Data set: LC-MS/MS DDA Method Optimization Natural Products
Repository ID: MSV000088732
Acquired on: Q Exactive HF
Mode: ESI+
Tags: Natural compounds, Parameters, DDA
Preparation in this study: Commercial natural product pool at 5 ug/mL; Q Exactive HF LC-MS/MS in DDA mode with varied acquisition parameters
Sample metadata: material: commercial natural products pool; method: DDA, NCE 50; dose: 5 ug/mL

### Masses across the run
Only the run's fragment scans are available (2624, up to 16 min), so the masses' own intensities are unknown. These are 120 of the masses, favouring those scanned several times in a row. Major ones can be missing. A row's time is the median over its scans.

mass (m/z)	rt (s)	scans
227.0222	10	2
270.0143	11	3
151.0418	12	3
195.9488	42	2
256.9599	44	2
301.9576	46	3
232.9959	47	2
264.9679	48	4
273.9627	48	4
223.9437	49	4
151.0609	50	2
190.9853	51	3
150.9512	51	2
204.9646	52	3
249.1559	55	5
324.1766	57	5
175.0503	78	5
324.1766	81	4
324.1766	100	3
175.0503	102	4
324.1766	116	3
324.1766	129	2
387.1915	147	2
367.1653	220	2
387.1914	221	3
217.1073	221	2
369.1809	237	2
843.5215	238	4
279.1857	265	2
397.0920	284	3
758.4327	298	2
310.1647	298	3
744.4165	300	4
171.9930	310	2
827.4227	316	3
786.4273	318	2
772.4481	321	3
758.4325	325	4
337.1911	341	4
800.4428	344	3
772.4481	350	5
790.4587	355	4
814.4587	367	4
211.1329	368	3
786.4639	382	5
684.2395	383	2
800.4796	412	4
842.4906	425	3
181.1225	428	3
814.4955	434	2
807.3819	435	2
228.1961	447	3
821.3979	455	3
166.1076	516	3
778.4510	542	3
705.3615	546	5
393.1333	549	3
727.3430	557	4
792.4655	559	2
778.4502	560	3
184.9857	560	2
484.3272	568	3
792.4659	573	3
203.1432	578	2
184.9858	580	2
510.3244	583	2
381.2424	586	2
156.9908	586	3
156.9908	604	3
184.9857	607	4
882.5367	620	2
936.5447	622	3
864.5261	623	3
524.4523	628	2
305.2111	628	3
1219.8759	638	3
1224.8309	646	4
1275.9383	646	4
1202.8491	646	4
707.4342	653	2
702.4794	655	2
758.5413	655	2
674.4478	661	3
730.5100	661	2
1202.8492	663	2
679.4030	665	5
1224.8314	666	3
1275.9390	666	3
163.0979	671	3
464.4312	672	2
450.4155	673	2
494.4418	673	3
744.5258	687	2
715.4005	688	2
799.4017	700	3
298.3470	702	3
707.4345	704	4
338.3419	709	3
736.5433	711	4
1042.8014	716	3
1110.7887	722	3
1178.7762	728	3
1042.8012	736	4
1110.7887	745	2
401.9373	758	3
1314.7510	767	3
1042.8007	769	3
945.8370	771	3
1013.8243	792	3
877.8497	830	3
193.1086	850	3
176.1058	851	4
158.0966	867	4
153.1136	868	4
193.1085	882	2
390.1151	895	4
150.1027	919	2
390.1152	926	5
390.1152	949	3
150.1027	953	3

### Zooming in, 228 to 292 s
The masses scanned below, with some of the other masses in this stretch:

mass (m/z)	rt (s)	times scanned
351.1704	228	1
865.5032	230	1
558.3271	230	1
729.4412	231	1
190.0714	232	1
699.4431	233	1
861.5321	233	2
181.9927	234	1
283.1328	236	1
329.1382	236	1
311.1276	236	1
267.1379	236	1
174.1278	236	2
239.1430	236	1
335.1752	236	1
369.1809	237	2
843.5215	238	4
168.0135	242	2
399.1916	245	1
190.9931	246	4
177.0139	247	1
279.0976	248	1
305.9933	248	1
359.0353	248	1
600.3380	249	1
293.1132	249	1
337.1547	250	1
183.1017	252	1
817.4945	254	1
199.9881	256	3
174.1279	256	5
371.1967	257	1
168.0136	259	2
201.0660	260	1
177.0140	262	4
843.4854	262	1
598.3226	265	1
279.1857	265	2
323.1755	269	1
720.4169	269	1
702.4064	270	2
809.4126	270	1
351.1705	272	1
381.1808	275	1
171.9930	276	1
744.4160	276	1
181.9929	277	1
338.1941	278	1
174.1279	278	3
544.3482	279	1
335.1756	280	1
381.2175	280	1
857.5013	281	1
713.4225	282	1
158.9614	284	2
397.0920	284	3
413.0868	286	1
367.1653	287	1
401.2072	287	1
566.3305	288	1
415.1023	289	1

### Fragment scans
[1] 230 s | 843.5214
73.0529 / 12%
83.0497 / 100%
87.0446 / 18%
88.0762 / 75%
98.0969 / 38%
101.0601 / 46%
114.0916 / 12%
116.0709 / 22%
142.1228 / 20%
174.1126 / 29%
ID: Putatively Spiramycin (C43H74N2O14, [M+H]+): COC1C(O)CC(=O)OC(C)CC=CC=CC(OC2CCC(N(C)C)C(C)O2)C(C)CC(CC=O)C1OC1OC(C)C(OC2CC(C)(O)C(O)C(C)O2)C(N(C)C)C1O.
Peak assignments:
- 83.0497 C5H7O+
- 87.0446 C4H7O2+
- 88.0762 C4H10NO+
- 98.0969 C6H12N+
- 101.0601 C5H9O2+
- 114.0916 C6H12NO+
- 116.0709 C5H10NO2+
- 142.1228 C8H16NO+ (piece *C1CCC(N(C)C)C(C)O1)
- 174.1126 C8H16NO3+

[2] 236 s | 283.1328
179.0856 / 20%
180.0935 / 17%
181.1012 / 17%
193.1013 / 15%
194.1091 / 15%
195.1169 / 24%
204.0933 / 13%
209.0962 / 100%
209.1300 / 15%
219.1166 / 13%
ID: Ion formula C18H19O3+; adduct and structure open. Estimated probability 1.00.
Peak assignments:
- 179.0856 C14H11+ loss of C4H8O3
- 180.0935 C14H12+•
- 181.1012 C14H13+ loss of C4H6O3
- 193.1013 C15H13+ loss of C3H6O3
- 194.1091 C15H14+•
- 195.1169 C15H15+ loss of C3H4O3
- 204.0933 C16H12+•
- 209.0962 C15H13O+ loss of C3H6O2
- 219.1166 C17H15+ loss of CH2O2 + H2O
Possible structures for C18H18O3 [M+H]+ (probability):
- C=C1C2OC(=O)C3c4c(C)cccc4C4CCC1(O)CC243: 10%
- Cc1ccc2c3c1C1OC4C5OC(=O)C(CC2)(C4C)C3C15 (in silico): 4%
- something else: 86%

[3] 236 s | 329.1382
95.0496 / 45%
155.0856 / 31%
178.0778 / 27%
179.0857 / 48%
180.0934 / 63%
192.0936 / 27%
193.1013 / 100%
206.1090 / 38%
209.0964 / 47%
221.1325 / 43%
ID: C19H21O5+; most likely C19H20O5 as [M+H]+. No structure assigned. Estimated probability 0.90.
Peak assignments:
- 95.0496 C6H7O+
- 155.0856 C12H11+ loss of C7H10O5
- 178.0778 C14H10+•
- 179.0857 C14H11+ loss of C5H10O5
- 180.0934 C14H12+•
- 192.0936 C15H12+•
- 193.1013 C15H13+ loss of C4H8O5
- 206.1090 C16H14+•
- 209.0964 C15H13O+ loss of C4H8O4
- 221.1325 C17H17+ loss of C2H4O5
Possible structures for C19H22O6 [M+H-H2O]+ (probability):
- Gibberellic acid, C=C1CC23CC1(O)CCC2C12C=CC(O)C(C)(C(=O)O1)C2C3C(=O)O: 9%
- Gibberellin A30, C=C1CC23CC1C(O)CC2C12C=CC(O)C(C)(C(=O)O1)C2C3C(=O)O: 6%
- something else: 85%

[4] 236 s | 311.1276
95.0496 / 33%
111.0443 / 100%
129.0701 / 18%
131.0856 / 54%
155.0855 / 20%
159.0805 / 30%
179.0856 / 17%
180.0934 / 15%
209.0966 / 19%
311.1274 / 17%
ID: Comes out with scan 3, and together they fit one molecule, C19H20O5, as [M+H]+ there and [M+H-H2O]+ here. Going by this scan only: Level 2: Gibberellic acid | C19H22O6 | [M+H-2H2O]+ | C=C1CC23CC1(O)CCC2C12C=CC(O)C(C)(C(=O)O1)C2C3C(=O)O. Class: Lipids and lipid-like molecules > Prenol lipids.
Peak assignments:
- 95.0496 C6H7O+
- 111.0443 C6H7O2+
- 129.0701 C10H9+ loss of C9H10O4
- 131.0856 C10H11+ loss of C9H8O4
- 155.0855 C12H11+ loss of C7H8O4
- 159.0805 C11H11O+ loss of C8H8O3
- 179.0856 C14H11+ loss of C5H8O4
- 180.0934 C14H12+•
- 209.0966 C15H13O+ loss of C4H6O3
- 311.1274 C19H19O4+ (precursor)

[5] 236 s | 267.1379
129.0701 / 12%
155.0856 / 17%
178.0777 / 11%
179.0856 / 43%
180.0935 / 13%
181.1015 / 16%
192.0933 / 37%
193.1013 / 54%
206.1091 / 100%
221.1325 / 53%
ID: Ion formula C18H19O2+; adduct and structure open. Estimated probability 1.00.
Peak assignments:
- 129.0701 C10H9+ loss of C8H10O2
- 155.0856 C12H11+ loss of C6H8O2
- 178.0777 C14H10+•
- 179.0856 C14H11+ loss of C4H8O2
- 180.0935 C14H12+•
- 181.1015 C14H13+ loss of C4H6O2
- 192.0933 C15H12+•
- 193.1013 C15H13+ loss of C3H6O2
- 206.1091 C16H14+•
- 221.1325 C17H17+ loss of CH2O2

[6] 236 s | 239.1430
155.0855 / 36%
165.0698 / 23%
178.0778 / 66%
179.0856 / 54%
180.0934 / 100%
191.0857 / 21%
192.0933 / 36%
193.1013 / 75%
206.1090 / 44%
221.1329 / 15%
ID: Ion formula C17H19O+; adduct and structure open. Estimated probability 1.00.
Peak assignments:
- 155.0855 C12H11+ loss of C5H8O
- 165.0698 C13H9+ loss of C4H10O
- 178.0778 C14H10+•
- 179.0856 C14H11+ loss of C3H8O
- 180.0934 C14H12+•
- 191.0857 C15H11+
- 192.0933 C15H12+•
- 193.1013 C15H13+ loss of C2H6O
- 206.1090 C16H14+•
- 221.1329 C17H17+ loss of H2O

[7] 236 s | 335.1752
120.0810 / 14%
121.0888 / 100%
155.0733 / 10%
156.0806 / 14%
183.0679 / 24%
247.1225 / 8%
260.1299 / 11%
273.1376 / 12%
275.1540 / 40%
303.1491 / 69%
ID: Ion formula C21H23N2O2+; adduct and structure open. Estimated probability 1.00.
Peak assignments:
- 120.0810 C8H10N+
- 121.0888 C8H11N+•
- 155.0733 C11H9N+•
- 156.0806 C11H10N+ loss of C10H13NO2
- 183.0679 C12H9NO+•
- 275.1540 C19H19N2+ loss of C2H4O2
- 303.1491 C20H19N2O+ loss of CH4O
Possible structures for C21H22N2O2 [M+H]+ (probability):
- C=CC12C=CCN3CCC4(C(=C(C(=O)OC)C1)Nc1ccccc14)C32: 14%
- something else: 86%

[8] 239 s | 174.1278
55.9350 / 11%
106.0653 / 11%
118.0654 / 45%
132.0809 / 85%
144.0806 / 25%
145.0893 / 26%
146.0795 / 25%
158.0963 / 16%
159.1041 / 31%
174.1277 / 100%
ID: Likely 2,2,4-Trimethyl-1,2-dihydroquinoline, CC1=CC(C)(C)Nc2ccccc21 (C12H15N, [M+H]+). Estimated probability 0.87.
Peak assignments:
- 106.0653 C7H8N+ loss of C5H8
- 118.0654 C8H8N+ loss of C4H8
- 132.0809 C9H10N+ loss of C3H6
- 144.0806 C10H10N+ loss of C2H6
- 145.0893 C10H11N+•
- 158.0963 C11H12N+ loss of CH4
- 159.1041 C11H13N+•
- 174.1277 C12H16N+ (precursor)
Possible structures for C12H15N [M+H]+ (probability):
- 2,2,4-Trimethyl-1,2-dihydroquinoline, CC1=CC(C)(C)Nc2ccccc21: 87%
- something else: 13%

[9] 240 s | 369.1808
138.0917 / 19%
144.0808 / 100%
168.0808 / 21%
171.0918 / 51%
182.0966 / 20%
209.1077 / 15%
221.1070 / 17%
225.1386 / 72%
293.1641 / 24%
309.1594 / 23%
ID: C21H25N2O4+; most likely C21H24N2O4 as [M+H]+. No structure assigned. Estimated probability 0.85.
Peak assignments:
- 138.0917 C8H12NO+
- 144.0808 C10H10N+
- 168.0808 C12H10N+
- 171.0918 C11H11N2+ loss of C10H14O4
- 182.0966 C13H12N+ loss of C8H13NO4
- 209.1077 C14H13N2+ loss of C7H12O4
- 221.1070 C15H13N2+ loss of C6H12O4
- 225.1386 C15H17N2+ loss of C6H8O4
Possible structures for C21H24N2O4 [M+H]+ (probability):
- COC(=O)C12CCC34CCCN(C=O)C3C1(CC(=O)C4)c1ccccc1N2: 13%
- CCC12CC(O)(C(=O)OC)C3=Nc4ccccc4C34CCN(CC3OC31)C42 (in silico): 8%
- CCC12CCCN3CC(=O)c4c(n(c5ccccc45)C(O)(C(=O)OC)C1)C32: 4%
- something else: 75%

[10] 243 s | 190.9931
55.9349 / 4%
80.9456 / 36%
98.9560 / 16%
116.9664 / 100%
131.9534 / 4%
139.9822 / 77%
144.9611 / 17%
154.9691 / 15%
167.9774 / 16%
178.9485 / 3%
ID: Likely inorganic or metal-containing ion. Estimated probability 0.80.

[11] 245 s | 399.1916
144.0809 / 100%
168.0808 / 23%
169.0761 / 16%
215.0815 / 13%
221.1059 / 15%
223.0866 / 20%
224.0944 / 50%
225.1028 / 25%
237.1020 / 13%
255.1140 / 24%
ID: C22H27N2O5+; most likely C22H26N2O5 as [M+H]+. No structure assigned. Estimated probability 0.89.
Peak assignments:
- 144.0809 C10H10N+
- 168.0808 C12H10N+
- 169.0761 C11H9N2+
- 215.0815 C12H11N2O2+ loss of C10H16O3
- 221.1059 C12H15NO3+•
- 223.0866 C14H11N2O+ loss of C8H16O4
- 224.0944 C14H12N2O+•
- 225.1028 C14H13N2O+ loss of C8H14O4
- 237.1020 C15H13N2O+ loss of C7H14O4
- 255.1140 C15H15N2O2+ loss of C7H12O3

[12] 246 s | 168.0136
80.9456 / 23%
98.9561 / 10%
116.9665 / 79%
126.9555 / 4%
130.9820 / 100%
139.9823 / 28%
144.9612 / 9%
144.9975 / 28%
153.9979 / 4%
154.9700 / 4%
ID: Likely inorganic or metal-containing ion. Estimated probability 0.80.

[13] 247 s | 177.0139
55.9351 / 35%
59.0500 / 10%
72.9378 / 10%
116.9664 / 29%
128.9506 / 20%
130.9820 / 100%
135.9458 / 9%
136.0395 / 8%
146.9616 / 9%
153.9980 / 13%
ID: Likely inorganic or metal-containing ion. Estimated probability 0.80.

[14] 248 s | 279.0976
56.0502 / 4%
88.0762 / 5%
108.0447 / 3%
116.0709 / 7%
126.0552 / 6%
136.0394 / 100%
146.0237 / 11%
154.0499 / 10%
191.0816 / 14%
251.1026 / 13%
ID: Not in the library, but it fragments like methyl 2-[(3-formamido-2-hydroxybenzoyl)amino]-3-hydroxybutanoate (COC(=O)C(NC(=O)c1cccc(NC=O)c1O)C(C)O) offset by -18.0106 = -H2O. Ion formula C13H15N2O5+. The formula is firmer than the structure.
Peak assignments:
- 56.0502 C3H6N+
- 108.0447 C6H6NO+ loss of C7H9NO4
- 116.0709 C5H10NO2+ loss of C8H5NO3
- 126.0552 C6H8NO2+ loss of C7H7NO3
- 136.0394 C7H6NO2+ loss of C6H9NO3
- 154.0499 C7H8NO3+ loss of C6H7NO2
- 191.0816 C10H11N2O2+ loss of C3H4O3
- 251.1026 C12H15N2O4+ loss of CO

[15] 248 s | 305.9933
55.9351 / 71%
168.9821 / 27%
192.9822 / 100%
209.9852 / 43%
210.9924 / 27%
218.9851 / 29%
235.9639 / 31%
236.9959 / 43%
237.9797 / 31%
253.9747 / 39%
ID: Likely inorganic or metal-containing ion. Estimated probability 0.80.

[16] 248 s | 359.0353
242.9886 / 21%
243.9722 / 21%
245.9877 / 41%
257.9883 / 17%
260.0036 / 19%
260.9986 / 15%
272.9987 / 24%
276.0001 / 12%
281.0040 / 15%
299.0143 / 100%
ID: Best ion formula, uncertain: C12H16BrN4O4+. Estimated probability 0.55.
Peak assignments:
- 242.9886 C7H8BrN4O+ loss of C5H8O3
- 243.9722 C7H7BrN3O2+ loss of C5H9NO2
- 245.9877 C7H9BrN3O2+ loss of C5H7NO2
- 257.9883 C8H9BrN3O2+ loss of C4H7NO2
- 260.0036 C8H11BrN3O2+ loss of C4H5NO2
- 260.9986 C7H10BrN4O2+ loss of C5H6O2
- 272.9987 C8H10BrN4O2+ loss of C4H6O2
- 281.0040 C10H10BrN4O+ loss of C2H6O3
- 299.0143 C10H12BrN4O2+ loss of C2H4O2

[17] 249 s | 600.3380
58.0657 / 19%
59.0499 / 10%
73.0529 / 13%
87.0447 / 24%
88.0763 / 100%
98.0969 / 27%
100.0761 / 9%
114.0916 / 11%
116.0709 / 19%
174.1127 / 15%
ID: C30H50NO11+; most likely C30H49NO11 as [M+H]+. No structure assigned. Estimated probability 0.93. Class: Organooxygen compounds.
Peak assignments:
- 58.0657 C3H8N+
- 59.0499 C3H7O+
- 87.0447 C4H7O2+
- 88.0763 C4H10NO+
- 98.0969 C6H12N+
- 100.0761 C5H10NO+
- 114.0916 C6H12NO+
- 116.0709 C5H10NO2+
- 174.1127 C8H16NO3+

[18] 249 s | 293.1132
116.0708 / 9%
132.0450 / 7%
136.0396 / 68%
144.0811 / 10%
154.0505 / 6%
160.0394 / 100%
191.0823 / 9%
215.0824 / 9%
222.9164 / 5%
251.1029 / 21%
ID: Ion formula C14H17N2O5+; adduct and structure open. Estimated probability 0.97.
Peak assignments:
- 116.0708 C5H10NO2+ loss of C9H7NO3
- 132.0450 C8H6NO+ loss of C6H11NO4
- 136.0396 C7H6NO2+ loss of C7H11NO3
- 144.0811 C10H10N+ loss of C4H7NO5
- 154.0505 C7H8NO3+ loss of C7H9NO2
- 160.0394 C9H6NO2+ loss of C5H11NO3
- 191.0823 C10H11N2O2+ loss of C4H6O3
- 215.0824 C12H11N2O2+ loss of C2H6O3
- 251.1029 C12H15N2O4+ loss of C2H2O

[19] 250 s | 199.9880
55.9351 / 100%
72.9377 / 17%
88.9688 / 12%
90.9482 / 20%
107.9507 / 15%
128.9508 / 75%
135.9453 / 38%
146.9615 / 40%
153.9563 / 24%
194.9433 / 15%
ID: Likely inorganic or metal-containing ion. Estimated probability 0.80.

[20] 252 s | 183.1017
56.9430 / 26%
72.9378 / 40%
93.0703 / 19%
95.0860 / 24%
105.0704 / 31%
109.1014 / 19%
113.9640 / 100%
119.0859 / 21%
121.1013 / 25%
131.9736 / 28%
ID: Best ion formula, uncertain: C10H15O3+. Some main peaks are unassigned, so the spectrum may be mixed.

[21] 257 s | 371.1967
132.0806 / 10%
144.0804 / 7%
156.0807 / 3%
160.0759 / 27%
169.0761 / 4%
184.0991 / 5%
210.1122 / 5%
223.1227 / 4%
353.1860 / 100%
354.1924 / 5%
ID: C21H27N2O4+; most likely C21H26N2O4 as [M+H]+. No structure assigned. Estimated probability 0.95. Class: Yohimbine alkaloids.
Peak assignments:
- 132.0806 C9H10N+
- 144.0804 C10H10N+
- 160.0759 C10H10NO+
- 210.1122 C11H16NO3+ loss of C10H11NO
- 223.1227 C15H15N2+ loss of C6H12O4
- 353.1860 C21H25N2O3+ loss of H2O
Possible structures for C21H26N2O4 [M+H]+ (probability):
- COC(=O)C1C(O)CCC2CN3CCC4(O)C(=Nc5ccccc54)C3CC21: 27%
- COC(=O)C1C(O)CCC2CN3CCc4c(n(O)c5ccccc45)C3CC21: 9%
- Yohimbine beta-N-oxide, COC(=O)C1C(O)CCC2C[N+]3([O-])CCc4c([nH]c5ccccc45)C3CC21: 4%
- something else: 60%

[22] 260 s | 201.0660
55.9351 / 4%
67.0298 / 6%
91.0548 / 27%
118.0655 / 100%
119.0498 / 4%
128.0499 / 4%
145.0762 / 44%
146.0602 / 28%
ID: Ion formula C11H9N2O2+; adduct and structure open. Estimated probability 1.00.
Peak assignments:
- 67.0298 C3H3N2+ loss of C8H6O2
- 91.0548 C7H7+ loss of C4H2N2O2
- 118.0655 C8H8N+ loss of C3HNO2
- 119.0498 C8H7O+ loss of C3H2N2O
- 145.0762 C9H9N2+ loss of C2O2
- 146.0602 C9H8NO+ loss of C2HNO

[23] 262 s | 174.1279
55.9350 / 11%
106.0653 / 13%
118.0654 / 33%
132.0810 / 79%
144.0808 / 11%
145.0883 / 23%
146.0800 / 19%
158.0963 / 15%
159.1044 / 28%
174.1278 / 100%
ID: Likely 2,2,4-Trimethyl-1,2-dihydroquinoline, CC1=CC(C)(C)Nc2ccccc21 (C12H15N, [M+H]+). Estimated probability 0.87. Class: Quinolines and derivatives.
Peak assignments:
- 106.0653 C7H8N+ loss of C5H8
- 118.0654 C8H8N+ loss of C4H8
- 132.0810 C9H10N+ loss of C3H6
- 144.0808 C10H10N+ loss of C2H6
- 145.0883 C10H11N+•
- 158.0963 C11H12N+ loss of CH4
- 159.1044 C11H13N+•
- 174.1278 C12H16N+ (precursor)
Possible structures for C12H15N [M+H]+ (probability):
- 2,2,4-Trimethyl-1,2-dihydroquinoline, CC1=CC(C)(C)Nc2ccccc21: 87%
- something else: 13%

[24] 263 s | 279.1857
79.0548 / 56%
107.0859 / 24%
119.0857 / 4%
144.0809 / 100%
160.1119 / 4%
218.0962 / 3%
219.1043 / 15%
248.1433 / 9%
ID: C19H23N2+; most likely C19H22N2 as [M+H]+. No structure assigned. Estimated probability 0.90.
Peak assignments:
- 79.0548 C6H7+
- 107.0859 C8H11+ loss of C11H12N2
- 119.0857 C9H11+ loss of C10H12N2
- 144.0809 C10H10N+ loss of C9H13N
- 219.1043 C16H13N+•
- 248.1433 C18H18N+ loss of CH5N
Possible structures for C19H22N2 [M+H]+ (probability):
- CCC1=CC2CC3c4[nH]c5ccccc5c4CCN(C2)C13: 33%
- CCC12C=CC3C(C1)c1[nH]c4ccccc4c1CCN3C2: 6%
- CC1=CCC2C(C1)CN1CCc3c([nH]c4ccccc34)C21: 5%
- CCC1=CC2CCC1N1CCc3c([nH]c4ccccc34)C21 (in silico): 3%
- something else: 53%

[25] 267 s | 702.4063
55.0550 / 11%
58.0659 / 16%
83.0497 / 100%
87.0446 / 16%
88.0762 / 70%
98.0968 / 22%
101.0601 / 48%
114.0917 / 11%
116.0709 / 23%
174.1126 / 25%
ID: Likely Turimycin, COC1C(O)CC(=O)OC(C)CC=CC=CC(O)C(C)CC(CC=O)C1OC1OC(C)C(OC2CC(C)(O)C(O)C(C)O2)C(N(C)C)C1O (C35H59NO13, [M+H]+). Estimated probability 0.75. Class: Organooxygen compounds.
Peak assignments:
- 55.0550 C4H7+
- 58.0659 C3H8N+
- 83.0497 C5H7O+
- 87.0446 C4H7O2+
- 88.0762 C4H10NO+
- 98.0968 C6H12N+
- 101.0601 C5H9O2+
- 114.0917 C6H12NO+
- 116.0709 C5H10NO2+
- 174.1126 C8H16NO3+
Possible structures for C35H59NO13 [M+H]+ (probability):
- Turimycin, COC1C(O)CC(=O)OC(C)CC=CC=CC(O)C(C)CC(CC=O)C1OC1OC(C)C(OC2CC(C)(O)C(O)C(C)O2)C(N(C)C)C1O: 75%
- COC1C(O)CC(=O)OC(C)CC=CC=CC(O)C(C)CC(C(C)=O)C1OC1OC(C)C(OC2CC(C)(O)C(O)C(C)O2)C(N(C)C)C1O: 4%
- something else: 21%

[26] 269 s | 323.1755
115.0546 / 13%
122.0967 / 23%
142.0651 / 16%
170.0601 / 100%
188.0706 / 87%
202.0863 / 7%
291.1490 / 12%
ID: C20H23N2O2+; most likely C20H22N2O2 as [M+H]+. No structure assigned. Estimated probability 0.98.
Peak assignments:
- 115.0546 C9H7+
- 122.0967 C8H12N+
- 142.0651 C10H8N+ loss of C10H15NO2
- 170.0601 C11H8NO+ loss of C9H15NO
- 188.0706 C11H10NO2+ loss of C9H13N
- 202.0863 C12H12NO2+ loss of C8H11N
- 291.1490 C19H19N2O+ loss of CH4O
Possible structures for C20H22N2O2 [M+H]+ (probability):
- Akuammicine, CC=C1CN2CCC34C(=C(C(=O)OC)C1CC23)Nc1ccccc14: 38%
- something else: 62%

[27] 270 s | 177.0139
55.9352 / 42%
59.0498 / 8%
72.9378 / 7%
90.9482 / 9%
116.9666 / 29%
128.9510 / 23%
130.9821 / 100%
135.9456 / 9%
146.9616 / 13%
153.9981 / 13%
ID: Likely inorganic or metal-containing ion. Estimated probability 0.80.

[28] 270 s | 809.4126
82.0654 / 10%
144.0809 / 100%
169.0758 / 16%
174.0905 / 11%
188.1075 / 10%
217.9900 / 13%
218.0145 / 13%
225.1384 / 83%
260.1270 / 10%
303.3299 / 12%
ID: C46H57N4O9+; most likely C46H56N4O9 as [M+H]+. No structure assigned. Estimated probability 0.91.
Peak assignments:
- 82.0654 C5H8N+
- 144.0809 C10H10N+
- 169.0758 C11H9N2+
- 174.0905 C9H10N4+•
- 188.1075 C12H14NO+
- 225.1384 C15H17N2+
Possible structures for C46H56N4O9 [M+H]+ (probability):
- Vinepidine, CCC1CC2CN(CCc3c([nH]c4ccccc34)C(C(=O)OC)(c3cc4c(cc3OC)N(C=O)C3C(O)(C(=O)OC)C(OC(C)=O)C5(CC)C=CCN6CCC43C65)C2)C1: 14%
- Leurosine, CCC12CN3CCc4c([nH]c5ccccc45)C(C(=O)OC)(c4cc5c(cc4OC)N(C)C4C(O)(C(=O)OC)C(OC(C)=O)C6(CC)C=CCN7CCC54C76)CC(C3)C1O2: 13%
- CCC1(O)CN2CCc3c([nH]c4ccccc34)C1C(C=C(C(=O)OC)c1cc3c(cc1OC)N(C)C1C(O)(C(=O)OC)C(OC(C)=O)C4(CC)C=CCN5CCC31C54)C2: 4%
- something else: 69%

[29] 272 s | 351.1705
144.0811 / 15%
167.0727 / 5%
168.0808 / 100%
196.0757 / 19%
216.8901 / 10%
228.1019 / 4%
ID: Ion formula C21H23N2O3+; adduct and structure open. Estimated probability 1.00.
Peak assignments:
- 144.0811 C10H10N+
- 168.0808 C12H10N+ loss of C9H13NO3
- 196.0757 C13H10NO+ loss of C8H13NO2
Possible structures (probability):
- Mitraphylline, COC(=O)C1=COC(C)C2CN3CCC4(C(=O)Nc5ccccc54)C3CC12 as [M+H-H2O]+: 17%
- COC(=O)C1=C2Nc3ccccc3C23CCN2CC=CC(C(C)=O)(C1)C23 as [M+H]+: 5%
- COC(=O)C1=C2Nc3ccccc3C23CCN2CC(=O)C=C(C)C(C1)C23 as [M+H]+: 3%
- something else: 75%

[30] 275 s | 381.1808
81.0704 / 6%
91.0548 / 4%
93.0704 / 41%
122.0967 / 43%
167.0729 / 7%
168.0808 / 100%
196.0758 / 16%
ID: C22H25N2O4+; most likely C22H24N2O4 as [M+H]+. No structure assigned. Estimated probability 0.83.
Peak assignments:
- 81.0704 C6H9+
- 91.0548 C7H7+
- 93.0704 C7H9+
- 122.0967 C8H12N+
- 168.0808 C12H10N+
- 196.0758 C13H10NO+ loss of C9H15NO3

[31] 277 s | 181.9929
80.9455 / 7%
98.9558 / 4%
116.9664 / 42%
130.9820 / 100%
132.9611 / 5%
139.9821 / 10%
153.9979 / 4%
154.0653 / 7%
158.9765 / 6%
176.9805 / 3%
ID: Likely inorganic or metal-containing ion. Estimated probability 0.80.

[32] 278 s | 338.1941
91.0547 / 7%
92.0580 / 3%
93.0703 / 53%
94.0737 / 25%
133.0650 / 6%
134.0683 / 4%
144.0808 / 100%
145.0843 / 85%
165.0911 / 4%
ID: Ion formula C21H25N2O2+; adduct and structure open. Estimated probability 0.98. Class: Ibogan-type alkaloids. What was isolated is the M+1 isotope of that ion.

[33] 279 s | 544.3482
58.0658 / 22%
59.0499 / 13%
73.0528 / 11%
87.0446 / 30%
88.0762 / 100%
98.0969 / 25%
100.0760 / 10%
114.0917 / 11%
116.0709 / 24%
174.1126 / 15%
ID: C28H50NO9+; most likely C28H49NO9 as [M+H]+. No structure assigned. Estimated probability 0.91. Class: Organooxygen compounds.
Peak assignments:
- 58.0658 C3H8N+
- 59.0499 C3H7O+
- 87.0446 C4H7O2+
- 88.0762 C4H10NO+
- 98.0969 C6H12N+
- 100.0760 C5H10NO+
- 114.0917 C6H12NO+
- 116.0709 C5H10NO2+
- 174.1126 C8H16NO3+

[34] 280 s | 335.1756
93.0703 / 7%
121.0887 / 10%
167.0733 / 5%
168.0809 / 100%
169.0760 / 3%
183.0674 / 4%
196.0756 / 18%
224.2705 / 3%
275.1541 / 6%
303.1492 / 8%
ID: [M+H]+ of C21H22N2O2; best candidate, uncertain: C=CC12C=CCN3CCC4(C(=C(C(=O)OC)C1)Nc1ccccc14)C32. Estimated probability 0.51.
Peak assignments:
- 93.0703 C7H9+
- 121.0887 C8H11N+•
- 168.0809 C12H10N+ loss of C9H13NO2
- 196.0756 C13H10NO+ loss of C8H13NO
- 275.1541 C19H19N2+ loss of C2H4O2
- 303.1492 C20H19N2O+ loss of CH4O
Possible structures for C21H22N2O2 [M+H]+ (probability):
- C=CC12C=CCN3CCC4(C(=C(C(=O)OC)C1)Nc1ccccc14)C32: 51%
- C=CC12C=CCN3CCC4(c5ccccc5N=CC4(C(=O)OC)C1)C32: 17%
- C=CC12C=CCN3CCC4(c5ccccc5N5C4C5(C(=O)OC)C1)C32: 8%
- something else: 24%

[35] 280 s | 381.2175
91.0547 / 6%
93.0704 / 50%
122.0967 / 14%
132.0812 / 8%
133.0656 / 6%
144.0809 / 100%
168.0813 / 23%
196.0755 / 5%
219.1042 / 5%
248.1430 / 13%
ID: C23H29N2O3+; most likely C23H28N2O3 as [M+H]+. No structure assigned. Estimated probability 0.92.
Peak assignments:
- 91.0547 C7H7+
- 93.0704 C7H9+
- 122.0967 C8H12N+
- 132.0812 C9H10N+
- 133.0656 C9H9O+
- 144.0809 C10H10N+
- 168.0813 C12H10N+
- 196.0755 C13H10NO+ loss of C10H19NO2
- 248.1430 C18H18N+ loss of C5H11NO3

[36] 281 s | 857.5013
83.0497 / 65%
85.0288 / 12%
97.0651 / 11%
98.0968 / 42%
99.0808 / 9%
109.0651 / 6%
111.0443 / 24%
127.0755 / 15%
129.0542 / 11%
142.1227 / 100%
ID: Best ion formula, uncertain: C43H73N2O15+. Estimated probability 0.74.
Peak assignments:
- 83.0497 C5H7O+
- 85.0288 C4H5O2+
- 97.0651 C6H9O+
- 98.0968 C6H12N+
- 99.0808 C6H11O+
- 109.0651 C7H9O+
- 111.0443 C6H7O2+
- 127.0755 C7H11O2+
- 129.0542 C6H9O3+
- 142.1227 C8H16NO+

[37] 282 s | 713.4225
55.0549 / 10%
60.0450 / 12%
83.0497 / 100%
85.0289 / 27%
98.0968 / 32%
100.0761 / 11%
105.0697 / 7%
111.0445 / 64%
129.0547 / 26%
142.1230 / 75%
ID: C36H61N2O12+; most likely C36H60N2O12 as [M+H]+. No structure assigned. Estimated probability 0.73.
Peak assignments:
- 55.0549 C4H7+
- 60.0450 C2H6NO+
- 83.0497 C5H7O+
- 85.0289 C4H5O2+
- 98.0968 C6H12N+
- 100.0761 C5H10NO+
- 105.0697 C8H9+
- 111.0445 C6H7O2+
- 129.0547 C6H9O3+
- 142.1230 C8H16NO+
Possible structures for C36H60N2O12 [M+H]+ (probability):
- COC1C(O)CC(=O)OC(C)CC=CC=CC(OC2CCC(N(C)C)C(C)O2)C(C)CC(CC=O)C1OC1OC(C)C(O)C(NC(C)=O)C1O (in silico): 20%
- something else: 80%

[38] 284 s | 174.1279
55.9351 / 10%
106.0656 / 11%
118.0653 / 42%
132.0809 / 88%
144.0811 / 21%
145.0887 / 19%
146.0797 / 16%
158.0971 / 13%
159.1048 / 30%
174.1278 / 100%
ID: Likely 2,2,4-Trimethyl-1,2-dihydroquinoline, CC1=CC(C)(C)Nc2ccccc21 (C12H15N, [M+H]+). Estimated probability 0.88.
Peak assignments:
- 106.0656 C7H8N+ loss of C5H8
- 118.0653 C8H8N+ loss of C4H8
- 132.0809 C9H10N+ loss of C3H6
- 144.0811 C10H10N+ loss of C2H6
- 145.0887 C10H11N+•
- 158.0971 C11H12N+ loss of CH4
- 159.1048 C11H13N+•
- 174.1278 C12H16N+ (precursor)
Possible structures for C12H15N [M+H]+ (probability):
- 2,2,4-Trimethyl-1,2-dihydroquinoline, CC1=CC(C)(C)Nc2ccccc21: 88%
- something else: 12%

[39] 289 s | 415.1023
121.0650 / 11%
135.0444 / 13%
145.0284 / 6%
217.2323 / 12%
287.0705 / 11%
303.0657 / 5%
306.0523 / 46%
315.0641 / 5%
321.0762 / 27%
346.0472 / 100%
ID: [M+H]+ of C21H18O9; best candidate, uncertain: Adriamycinone, COc1cccc2c1C(=O)c1c(O)c3c(c(O)c1C2=O)CC(O)(C(=O)CO)CC3O. Estimated probability 0.55.
Peak assignments:
- 121.0650 C8H9O+
- 135.0444 C8H7O2+
- 145.0284 C9H5O2+
- 287.0705 C19H11O3+
- 303.0657 C19H11O4+
- 306.0523 C18H10O5+•
- 321.0762 C19H13O5+ loss of C2H6O4
Possible structures for C21H18O9 [M+H]+ (probability):
- Adriamycinone, COc1cccc2c1C(=O)c1c(O)c3c(c(O)c1C2=O)CC(O)(C(=O)CO)CC3O: 55%
- something else: 45%

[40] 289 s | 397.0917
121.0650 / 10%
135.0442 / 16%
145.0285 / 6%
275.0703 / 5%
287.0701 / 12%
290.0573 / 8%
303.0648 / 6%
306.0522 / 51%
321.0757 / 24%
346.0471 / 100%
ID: Appears at about the same time as scan 39, and together they fit one molecule, C21H18O9, as [M+H]+ there and [M+H-H2O]+ here. The ion is then C21H17O8+.
Peak assignments:
- 121.0650 C8H9O+
- 135.0442 C8H7O2+
- 145.0285 C9H5O2+
- 275.0703 C18H11O3+ loss of C3H6O5
- 287.0701 C19H11O3+ loss of C2H6O5
- 306.0522 C18H10O5+•
- 321.0757 C19H13O5+ loss of C2H4O3
Possible structures (probability):
- COc1cccc2c1C(=O)c1c(O)c3c(c(O)c1C2=O)C=C(C(=O)CO)CC3O as [M+H]+: 9%
- Adriamycinone, COc1cccc2c1C(=O)c1c(O)c3c(c(O)c1C2=O)CC(O)(C(=O)CO)CC3O as [M+H-H2O]+: 5%
- COc1cccc2c1C(=O)c1c(O)c3c(c(O)c1C2=O)CC1(CC3O)OCC1=O as [M+H]+: 5%
- COc1cccc2c1C(=O)c1c(cc3c(c1O)C(O)=CC(O)(C(=O)CO)C3)C2=O as [M+H]+: 4%
- something else: 77%

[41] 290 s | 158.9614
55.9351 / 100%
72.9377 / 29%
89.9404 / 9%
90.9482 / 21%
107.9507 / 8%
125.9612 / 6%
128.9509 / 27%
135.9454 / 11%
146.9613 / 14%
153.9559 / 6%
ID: Likely salt cluster ion. Estimated probability 0.80.

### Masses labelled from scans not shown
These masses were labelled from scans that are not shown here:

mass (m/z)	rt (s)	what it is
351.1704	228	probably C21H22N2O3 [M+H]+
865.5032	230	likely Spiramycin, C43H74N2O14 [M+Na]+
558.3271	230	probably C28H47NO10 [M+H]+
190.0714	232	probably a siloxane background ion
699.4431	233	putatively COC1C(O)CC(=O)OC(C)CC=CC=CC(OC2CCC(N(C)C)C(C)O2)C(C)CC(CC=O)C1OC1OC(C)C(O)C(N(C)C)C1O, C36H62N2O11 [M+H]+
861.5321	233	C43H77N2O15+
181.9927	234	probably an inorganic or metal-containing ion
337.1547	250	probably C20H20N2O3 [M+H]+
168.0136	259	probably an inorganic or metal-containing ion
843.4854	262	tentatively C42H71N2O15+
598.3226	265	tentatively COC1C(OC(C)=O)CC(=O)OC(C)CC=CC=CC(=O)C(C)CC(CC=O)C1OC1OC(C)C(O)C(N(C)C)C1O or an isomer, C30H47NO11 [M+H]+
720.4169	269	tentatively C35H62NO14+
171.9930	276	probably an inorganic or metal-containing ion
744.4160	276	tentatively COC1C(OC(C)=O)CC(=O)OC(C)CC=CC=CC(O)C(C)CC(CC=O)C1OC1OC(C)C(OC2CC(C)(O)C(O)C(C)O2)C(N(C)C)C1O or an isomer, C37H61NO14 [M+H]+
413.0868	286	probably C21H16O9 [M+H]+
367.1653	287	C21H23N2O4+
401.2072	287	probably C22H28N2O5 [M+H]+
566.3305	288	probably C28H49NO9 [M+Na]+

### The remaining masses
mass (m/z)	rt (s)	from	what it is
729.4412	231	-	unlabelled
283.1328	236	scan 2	C18H19O3+
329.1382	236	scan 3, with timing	probably [M+H-H2O]+ of the molecule that gives 311.1276 (putatively Gibberellic acid)
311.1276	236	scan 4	putatively Gibberellic acid, C19H22O6 [M+H-2H2O]+
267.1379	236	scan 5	C18H19O2+
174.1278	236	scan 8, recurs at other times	likely 2,2,4-Trimethyl-1,2-dihydroquinoline, C12H15N [M+H]+, usually a lab contaminant (perhaps background, or a peak's tail)
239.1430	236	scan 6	C17H19O+
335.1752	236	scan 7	C21H23N2O2+
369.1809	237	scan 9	probably C21H24N2O4 [M+H]+
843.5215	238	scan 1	putatively Spiramycin, C43H74N2O14 [M+H]+
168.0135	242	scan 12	probably an inorganic or metal-containing ion
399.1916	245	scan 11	probably C22H26N2O5 [M+H]+
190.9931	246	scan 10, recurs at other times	probably an inorganic or metal-containing ion (perhaps background, or a peak's tail)
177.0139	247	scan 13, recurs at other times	probably an inorganic or metal-containing ion (perhaps background, or a peak's tail)
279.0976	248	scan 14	C13H15N2O5+
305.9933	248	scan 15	probably an inorganic or metal-containing ion
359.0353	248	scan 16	tentatively C12H16BrN4O4+
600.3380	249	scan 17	probably C30H49NO11 [M+H]+
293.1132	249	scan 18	C14H17N2O5+
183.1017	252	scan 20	tentatively C10H15O3+ (the spectrum may be mixed)
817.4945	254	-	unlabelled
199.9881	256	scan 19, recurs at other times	probably an inorganic or metal-containing ion (perhaps background, or a peak's tail)
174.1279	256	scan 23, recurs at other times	likely 2,2,4-Trimethyl-1,2-dihydroquinoline, C12H15N [M+H]+, usually a lab contaminant (perhaps background, or a peak's tail)
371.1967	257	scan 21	probably C21H26N2O4 [M+H]+
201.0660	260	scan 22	C11H9N2O2+
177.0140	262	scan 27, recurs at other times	probably an inorganic or metal-containing ion (perhaps background, or a peak's tail)
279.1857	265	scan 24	probably C19H22N2 [M+H]+
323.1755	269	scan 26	probably C20H22N2O2 [M+H]+
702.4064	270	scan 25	likely Turimycin, C35H59NO13 [M+H]+
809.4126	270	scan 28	probably C46H56N4O9 [M+H]+
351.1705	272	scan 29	C21H23N2O3+
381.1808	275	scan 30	probably C22H24N2O4 [M+H]+
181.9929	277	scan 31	probably an inorganic or metal-containing ion
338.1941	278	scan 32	perhaps an isotope peak of C21H25N2O2+
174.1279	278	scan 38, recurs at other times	likely 2,2,4-Trimethyl-1,2-dihydroquinoline, C12H15N [M+H]+, usually a lab contaminant (perhaps background, or a peak's tail)
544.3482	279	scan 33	probably C28H49NO9 [M+H]+
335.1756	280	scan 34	tentatively C=CC12C=CCN3CCC4(C(=C(C(=O)OC)C1)Nc1ccccc14)C32, C21H22N2O2 [M+H]+
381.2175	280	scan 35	probably C23H28N2O3 [M+H]+
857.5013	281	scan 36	tentatively C43H73N2O15+
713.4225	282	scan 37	probably C36H60N2O12 [M+H]+
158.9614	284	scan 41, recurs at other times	probably a salt cluster ion (perhaps background, or a peak's tail)
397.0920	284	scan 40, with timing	probably [M+H-H2O]+ of the molecule that gives 415.1023 (tentatively Adriamycinone)
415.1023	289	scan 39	tentatively Adriamycinone, C21H18O9 [M+H]+

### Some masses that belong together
- At 236 s, 2 masses probably come from one molecule, putatively Gibberellic acid (C19H22O6): 311.1276 [M+H-2H2O]+ and 329.1382 [M+H-H2O]+.
- At 289 s, 2 masses probably come from one molecule, tentatively Adriamycinone (C21H18O9): 415.1023 [M+H]+ and 397.0920 [M+H-H2O]+.